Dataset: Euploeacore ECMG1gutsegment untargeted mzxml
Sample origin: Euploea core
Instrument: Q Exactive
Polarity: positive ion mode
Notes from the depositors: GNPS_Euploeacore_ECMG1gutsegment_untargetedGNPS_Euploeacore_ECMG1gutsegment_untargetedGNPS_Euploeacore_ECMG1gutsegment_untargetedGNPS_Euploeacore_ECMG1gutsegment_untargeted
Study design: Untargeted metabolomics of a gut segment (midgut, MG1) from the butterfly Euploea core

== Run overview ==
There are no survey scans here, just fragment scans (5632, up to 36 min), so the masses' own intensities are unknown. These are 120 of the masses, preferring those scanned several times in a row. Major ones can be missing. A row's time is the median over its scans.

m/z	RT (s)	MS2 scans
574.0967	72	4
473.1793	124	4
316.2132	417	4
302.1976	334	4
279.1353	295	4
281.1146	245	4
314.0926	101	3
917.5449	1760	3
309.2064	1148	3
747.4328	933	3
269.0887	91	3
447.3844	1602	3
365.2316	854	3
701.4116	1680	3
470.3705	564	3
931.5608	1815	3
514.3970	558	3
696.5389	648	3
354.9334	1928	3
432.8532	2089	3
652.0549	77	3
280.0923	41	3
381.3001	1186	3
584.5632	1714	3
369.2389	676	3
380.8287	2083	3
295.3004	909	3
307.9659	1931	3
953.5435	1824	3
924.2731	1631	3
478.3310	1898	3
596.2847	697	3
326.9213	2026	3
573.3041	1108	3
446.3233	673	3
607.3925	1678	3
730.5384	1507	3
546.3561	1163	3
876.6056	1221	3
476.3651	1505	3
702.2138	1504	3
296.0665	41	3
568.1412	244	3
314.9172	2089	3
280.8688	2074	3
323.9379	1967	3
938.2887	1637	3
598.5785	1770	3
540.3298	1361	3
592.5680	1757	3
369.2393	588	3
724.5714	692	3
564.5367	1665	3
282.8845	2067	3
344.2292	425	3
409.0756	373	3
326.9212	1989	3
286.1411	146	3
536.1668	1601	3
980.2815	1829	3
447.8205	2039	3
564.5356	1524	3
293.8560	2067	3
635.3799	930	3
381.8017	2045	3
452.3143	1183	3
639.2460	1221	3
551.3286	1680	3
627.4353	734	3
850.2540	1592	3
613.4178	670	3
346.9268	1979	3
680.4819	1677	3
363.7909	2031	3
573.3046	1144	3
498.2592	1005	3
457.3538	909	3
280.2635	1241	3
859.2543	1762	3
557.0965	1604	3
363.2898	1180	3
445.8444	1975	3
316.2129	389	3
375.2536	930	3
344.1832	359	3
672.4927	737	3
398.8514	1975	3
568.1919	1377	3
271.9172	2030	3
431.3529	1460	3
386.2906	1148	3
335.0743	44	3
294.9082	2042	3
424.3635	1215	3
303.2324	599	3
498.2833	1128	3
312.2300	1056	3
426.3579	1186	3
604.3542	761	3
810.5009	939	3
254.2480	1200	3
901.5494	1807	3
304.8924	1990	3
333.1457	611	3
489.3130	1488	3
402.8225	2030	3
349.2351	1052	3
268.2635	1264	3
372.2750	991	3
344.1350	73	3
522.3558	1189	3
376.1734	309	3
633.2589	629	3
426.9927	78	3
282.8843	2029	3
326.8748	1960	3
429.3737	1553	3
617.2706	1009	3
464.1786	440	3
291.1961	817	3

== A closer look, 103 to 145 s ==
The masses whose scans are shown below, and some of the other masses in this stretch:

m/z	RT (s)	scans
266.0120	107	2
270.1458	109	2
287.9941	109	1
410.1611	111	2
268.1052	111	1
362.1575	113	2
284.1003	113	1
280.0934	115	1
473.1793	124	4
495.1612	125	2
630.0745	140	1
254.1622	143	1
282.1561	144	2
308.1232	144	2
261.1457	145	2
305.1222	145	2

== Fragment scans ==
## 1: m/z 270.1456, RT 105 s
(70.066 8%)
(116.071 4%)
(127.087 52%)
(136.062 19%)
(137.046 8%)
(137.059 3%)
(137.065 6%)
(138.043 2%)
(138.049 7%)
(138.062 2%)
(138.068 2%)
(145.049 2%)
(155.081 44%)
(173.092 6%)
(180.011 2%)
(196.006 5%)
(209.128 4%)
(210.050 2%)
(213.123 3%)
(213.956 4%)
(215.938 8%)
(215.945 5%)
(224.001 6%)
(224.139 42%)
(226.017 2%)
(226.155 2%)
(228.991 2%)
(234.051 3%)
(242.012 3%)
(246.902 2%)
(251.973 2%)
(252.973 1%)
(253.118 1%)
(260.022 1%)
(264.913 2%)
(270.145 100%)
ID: C12H20N3O4+; most likely C12H19N3O4 as [M+H]+. No structure assigned. Estimated probability 0.97.
Assigned peaks: 270.145 = C12H20N3O4+ (precursor); 224.139 = C11H18N3O2+ loss of CH2O2; 213.123 = C10H17N2O3+ loss of C2H3NO; 209.128 = C11H17N2O2+ loss of CH3NO2; 173.092 = C7H13N2O3+ loss of C5H7NO; 155.081 = C7H11N2O2+ loss of C5H9NO2; 145.049 = C6H9O4+ loss of C6H11N3; 127.087 = C6H11N2O+ loss of C6H9NO3; 116.071 = C5H10NO2+ loss of C7H10N2O2; 70.066 = C4H8N+
Ranked candidates for C12H19N3O4 [M+H]+: 30% Gly-Pro-Pro, NCC(=O)N1CCCC1C(=O)N1CCCC1C(=O)O; 4% Pro-Gly-Pro, O=C(NCC(=O)N1CCCC1C(=O)O)C1CCCN1; 66% other

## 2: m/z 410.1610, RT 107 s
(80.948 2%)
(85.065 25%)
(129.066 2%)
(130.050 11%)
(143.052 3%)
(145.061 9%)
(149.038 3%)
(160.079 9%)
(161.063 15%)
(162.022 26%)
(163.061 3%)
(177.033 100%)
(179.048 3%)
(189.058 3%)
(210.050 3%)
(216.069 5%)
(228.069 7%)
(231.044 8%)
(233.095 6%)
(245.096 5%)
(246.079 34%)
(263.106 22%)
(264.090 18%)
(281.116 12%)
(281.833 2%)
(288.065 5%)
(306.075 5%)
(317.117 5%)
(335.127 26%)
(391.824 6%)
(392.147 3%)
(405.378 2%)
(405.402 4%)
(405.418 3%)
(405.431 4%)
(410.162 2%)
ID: By mass alone: 145.061 C5H9N2O3+, 130.050 C5H8NO3+, 85.065 C5H9O+. No formula scored well. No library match.

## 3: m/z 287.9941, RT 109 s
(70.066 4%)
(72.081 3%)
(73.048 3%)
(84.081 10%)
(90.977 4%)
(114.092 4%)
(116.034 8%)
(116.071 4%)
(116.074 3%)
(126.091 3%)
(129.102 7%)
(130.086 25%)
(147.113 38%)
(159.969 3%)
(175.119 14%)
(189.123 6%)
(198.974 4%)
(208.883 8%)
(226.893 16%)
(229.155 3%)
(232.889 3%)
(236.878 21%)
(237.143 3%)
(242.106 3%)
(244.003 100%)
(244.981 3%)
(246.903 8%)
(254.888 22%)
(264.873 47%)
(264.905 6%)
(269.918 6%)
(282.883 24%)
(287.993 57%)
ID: By mass alone: 84.081 C5H10N+. No formula scored well. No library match.

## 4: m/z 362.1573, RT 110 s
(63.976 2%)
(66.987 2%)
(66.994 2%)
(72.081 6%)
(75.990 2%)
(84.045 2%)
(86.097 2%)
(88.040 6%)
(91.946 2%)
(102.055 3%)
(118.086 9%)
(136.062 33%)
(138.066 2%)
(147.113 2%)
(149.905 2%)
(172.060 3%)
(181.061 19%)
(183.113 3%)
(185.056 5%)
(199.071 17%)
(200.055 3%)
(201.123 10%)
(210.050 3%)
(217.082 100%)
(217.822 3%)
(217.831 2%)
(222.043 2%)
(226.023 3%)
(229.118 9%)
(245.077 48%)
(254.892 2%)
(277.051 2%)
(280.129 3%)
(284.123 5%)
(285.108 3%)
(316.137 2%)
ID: C14H24N3O8+; most likely C14H23N3O8 as [M+H]+. No structure assigned. Estimated probability 0.94.
Assigned peaks: 284.123 = C12H18N3O5+ loss of C2H6O3; 245.077 = C9H13N2O6+ loss of C5H11NO2; 229.118 = C10H17N2O4+ loss of C4H7NO4; 217.082 = C8H13N2O5+ loss of C6H11NO3; 201.123 = C9H17N2O3+ loss of C5H7NO5; 199.071 = C8H11N2O4+ loss of C6H13NO4; 185.056 = C7H9N2O4+ loss of C7H15NO4; 181.061 = C8H9N2O3+ loss of C6H15NO5; 118.086 = C5H12NO2+; 88.040 = C3H6NO2+; 72.081 = C4H10N+
Ranked candidates for C14H23N3O8 [M+H]+: 48% Asp-Glu-Val, CC(C)C(NC(=O)C(CCC(=O)O)NC(=O)C(N)CC(=O)O)C(=O)O; 52% other

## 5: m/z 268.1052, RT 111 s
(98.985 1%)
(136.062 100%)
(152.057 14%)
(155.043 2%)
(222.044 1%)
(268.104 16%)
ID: [M+H]+ of C10H13N5O4; best candidate, uncertain: Adenosine, Nc1ncnc2c1ncn2C1OC(CO)C(O)C1O. Estimated probability 0.68.
Assigned peaks: 268.104 = C10H14N5O4+ (precursor); 152.057 = C5H6N5O+ loss of C5H8O3; 136.062 = C5H6N5+ loss of C5H8O4
Ranked candidates for C10H13N5O4 [M+H]+: 68% Adenosine, Nc1ncnc2c1ncn2C1OC(CO)C(O)C1O; 32% other

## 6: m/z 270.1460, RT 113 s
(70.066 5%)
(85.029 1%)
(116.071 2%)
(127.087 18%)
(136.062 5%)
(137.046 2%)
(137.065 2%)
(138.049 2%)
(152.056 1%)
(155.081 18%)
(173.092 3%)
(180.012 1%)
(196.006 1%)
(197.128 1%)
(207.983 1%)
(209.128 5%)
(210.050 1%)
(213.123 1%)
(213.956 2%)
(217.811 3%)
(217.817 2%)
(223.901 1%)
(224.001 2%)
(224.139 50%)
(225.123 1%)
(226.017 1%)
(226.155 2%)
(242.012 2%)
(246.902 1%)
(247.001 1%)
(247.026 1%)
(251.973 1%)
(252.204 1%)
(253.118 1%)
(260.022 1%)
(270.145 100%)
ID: C12H20N3O4+; most likely C12H19N3O4 as [M+H]+. No structure assigned. Estimated probability 0.97.
Assigned peaks: 270.145 = C12H20N3O4+ (precursor); 226.155 = C11H20N3O2+ loss of CO2; 224.139 = C11H18N3O2+ loss of CH2O2; 209.128 = C11H17N2O2+ loss of CH3NO2; 173.092 = C7H13N2O3+ loss of C5H7NO; 155.081 = C7H11N2O2+ loss of C5H9NO2; 127.087 = C6H11N2O+ loss of C6H9NO3; 116.071 = C5H10NO2+ loss of C7H10N2O2; 70.066 = C4H8N+
Ranked candidates for C12H19N3O4 [M+H]+: 30% Gly-Pro-Pro, NCC(=O)N1CCCC1C(=O)N1CCCC1C(=O)O; 4% Pro-Gly-Pro, O=C(NCC(=O)N1CCCC1C(=O)O)C1CCCN1; 66% other

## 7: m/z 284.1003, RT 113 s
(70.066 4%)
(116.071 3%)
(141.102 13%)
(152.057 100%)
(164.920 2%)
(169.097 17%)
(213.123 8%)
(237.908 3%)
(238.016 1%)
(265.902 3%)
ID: C10H14N5O5+; most likely C10H13N5O5 as [M+H]+. No structure assigned. Estimated probability 0.92.
Assigned peaks: 169.097 = C8H13N2O2+ loss of C2HN3O3; 152.057 = C5H6N5O+ loss of C5H8O4; 141.102 = C7H13N2O+ loss of C3HN3O4
Ranked candidates for C10H13N5O5 [M+H]+: 17% Guanosine, Nc1nc2c(ncn2C2OC(CO)C(O)C2O)c(=O)[nH]1; 4% Crotonoside, Nc1nc(O)nc2c1ncn2C1OC(CO)C(O)C1O; 79% other

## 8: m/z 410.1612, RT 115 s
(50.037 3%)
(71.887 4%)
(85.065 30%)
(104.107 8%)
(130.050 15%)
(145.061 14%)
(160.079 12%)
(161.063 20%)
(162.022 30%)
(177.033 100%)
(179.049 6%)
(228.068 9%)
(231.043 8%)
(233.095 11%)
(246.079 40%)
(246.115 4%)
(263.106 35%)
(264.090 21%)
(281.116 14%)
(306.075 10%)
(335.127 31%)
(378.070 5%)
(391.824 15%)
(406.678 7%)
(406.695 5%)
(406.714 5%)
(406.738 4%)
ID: By mass alone: 145.061 C5H9N2O3+, 130.050 C5H8NO3+, 104.107 C5H14NO+, 85.065 C5H9O+. No formula scored well. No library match.

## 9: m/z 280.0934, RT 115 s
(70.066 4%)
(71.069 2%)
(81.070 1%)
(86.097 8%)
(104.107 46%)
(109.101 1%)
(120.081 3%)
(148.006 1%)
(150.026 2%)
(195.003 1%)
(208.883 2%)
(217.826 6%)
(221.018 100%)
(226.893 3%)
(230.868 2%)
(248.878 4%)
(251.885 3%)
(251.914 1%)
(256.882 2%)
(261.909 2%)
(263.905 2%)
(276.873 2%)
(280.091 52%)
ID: [M+Na]+ of C8H20NO6P: Glycero-3-phosphocholine, C[N+](C)(C)CCOP(=O)([O-])OCC(O)CO. Estimated probability 0.96. Class: Glycerophospholipids.
Assigned peaks: 280.091 = C8H20NNaO6P+ (precursor); 221.018 = C5H11NaO6P+ loss of C3H9N; 104.107 = C5H14NO+ choline; 86.097 = C5H12N+ loss of C3H8NaO6P
Ranked candidates for C8H20NO6P [M+Na]+: 96% Glycero-3-phosphocholine, C[N+](C)(C)CCOP(=O)([O-])OCC(O)CO; 4% other

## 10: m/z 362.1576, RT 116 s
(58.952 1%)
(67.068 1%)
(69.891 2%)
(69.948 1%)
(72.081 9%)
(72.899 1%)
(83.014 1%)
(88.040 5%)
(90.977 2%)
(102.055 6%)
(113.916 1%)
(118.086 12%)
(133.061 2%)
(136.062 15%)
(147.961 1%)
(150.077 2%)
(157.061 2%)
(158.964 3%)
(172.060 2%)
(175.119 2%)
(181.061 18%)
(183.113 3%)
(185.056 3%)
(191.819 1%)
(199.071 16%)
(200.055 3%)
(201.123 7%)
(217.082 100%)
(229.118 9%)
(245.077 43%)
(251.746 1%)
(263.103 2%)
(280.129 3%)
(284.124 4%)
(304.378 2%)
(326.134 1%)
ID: C14H24N3O8+; most likely C14H23N3O8 as [M+H]+. No structure assigned. Estimated probability 0.95.
Assigned peaks: 245.077 = C9H13N2O6+ loss of C5H11NO2; 229.118 = C10H17N2O4+ loss of C4H7NO4; 217.082 = C8H13N2O5+ loss of C6H11NO3; 201.123 = C9H17N2O3+ loss of C5H7NO5; 199.071 = C8H11N2O4+ loss of C6H13NO4; 181.061 = C8H9N2O3+ loss of C6H15NO5; 118.086 = C5H12NO2+; 102.055 = C4H8NO2+; 88.040 = C3H6NO2+; 72.081 = C4H10N+
Ranked candidates for C14H23N3O8 [M+H]+: 48% Asp-Glu-Val, CC(C)C(NC(=O)C(CCC(=O)O)NC(=O)C(N)CC(=O)O)C(=O)O; 52% other

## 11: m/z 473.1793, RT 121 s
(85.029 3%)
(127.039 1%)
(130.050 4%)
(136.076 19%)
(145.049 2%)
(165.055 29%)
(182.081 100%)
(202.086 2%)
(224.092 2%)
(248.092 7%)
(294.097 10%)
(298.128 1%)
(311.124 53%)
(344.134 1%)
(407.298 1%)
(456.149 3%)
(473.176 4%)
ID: Formula candidates: C20H29N2O11+ 0.26. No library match.

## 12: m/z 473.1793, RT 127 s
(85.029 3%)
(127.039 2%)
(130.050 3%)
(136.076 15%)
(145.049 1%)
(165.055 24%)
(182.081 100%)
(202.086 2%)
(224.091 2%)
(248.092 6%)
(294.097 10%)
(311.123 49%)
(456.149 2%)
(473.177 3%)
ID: Formula candidates: C20H29N2O11+ 0.26. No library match.

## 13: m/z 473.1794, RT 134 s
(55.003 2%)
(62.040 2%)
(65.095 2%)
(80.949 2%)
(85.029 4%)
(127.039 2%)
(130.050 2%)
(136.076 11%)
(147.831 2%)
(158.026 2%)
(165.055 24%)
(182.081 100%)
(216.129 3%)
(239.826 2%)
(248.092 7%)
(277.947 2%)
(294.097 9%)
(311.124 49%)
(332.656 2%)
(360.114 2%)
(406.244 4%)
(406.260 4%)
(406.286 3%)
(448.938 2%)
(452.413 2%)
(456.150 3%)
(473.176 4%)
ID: Formula candidates: C20H29N2O11+ 0.15. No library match.

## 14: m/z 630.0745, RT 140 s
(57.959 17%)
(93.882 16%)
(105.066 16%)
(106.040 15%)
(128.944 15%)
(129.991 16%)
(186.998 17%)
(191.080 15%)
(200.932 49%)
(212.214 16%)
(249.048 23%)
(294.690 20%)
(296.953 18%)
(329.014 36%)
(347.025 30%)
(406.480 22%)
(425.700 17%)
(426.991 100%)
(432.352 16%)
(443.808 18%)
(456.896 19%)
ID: By mass alone: 106.040 C5H4N3+, 105.066 C3H9N2O2+. No formula scored well. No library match.

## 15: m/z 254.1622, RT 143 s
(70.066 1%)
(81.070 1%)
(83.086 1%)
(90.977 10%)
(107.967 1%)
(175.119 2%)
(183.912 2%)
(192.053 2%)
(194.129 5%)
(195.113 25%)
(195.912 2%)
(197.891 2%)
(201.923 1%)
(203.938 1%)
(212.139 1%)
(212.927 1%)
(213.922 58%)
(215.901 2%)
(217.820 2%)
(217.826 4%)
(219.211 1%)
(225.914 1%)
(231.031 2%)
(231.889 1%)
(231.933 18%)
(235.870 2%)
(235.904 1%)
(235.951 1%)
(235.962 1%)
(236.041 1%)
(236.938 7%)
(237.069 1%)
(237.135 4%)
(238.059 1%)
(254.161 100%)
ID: Tentative composition C11H20N5O2+.

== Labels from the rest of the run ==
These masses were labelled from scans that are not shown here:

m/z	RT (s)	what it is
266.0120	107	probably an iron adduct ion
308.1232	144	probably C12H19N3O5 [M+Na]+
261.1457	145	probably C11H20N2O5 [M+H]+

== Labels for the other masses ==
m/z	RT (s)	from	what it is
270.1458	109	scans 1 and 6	probably C12H19N3O4 [M+H]+
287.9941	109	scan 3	unlabelled
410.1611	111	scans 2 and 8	unlabelled
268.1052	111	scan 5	tentatively Adenosine, C10H13N5O4 [M+H]+
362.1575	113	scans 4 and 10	probably C14H23N3O8 [M+H]+
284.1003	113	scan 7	probably C10H13N5O5 [M+H]+
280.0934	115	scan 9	Glycero-3-phosphocholine, C8H20NO6P [M+Na]+
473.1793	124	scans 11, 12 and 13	unlabelled
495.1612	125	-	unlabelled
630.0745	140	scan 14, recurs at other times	unlabelled (perhaps background, or a peak's tail)
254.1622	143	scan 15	tentatively C11H20N5O2+
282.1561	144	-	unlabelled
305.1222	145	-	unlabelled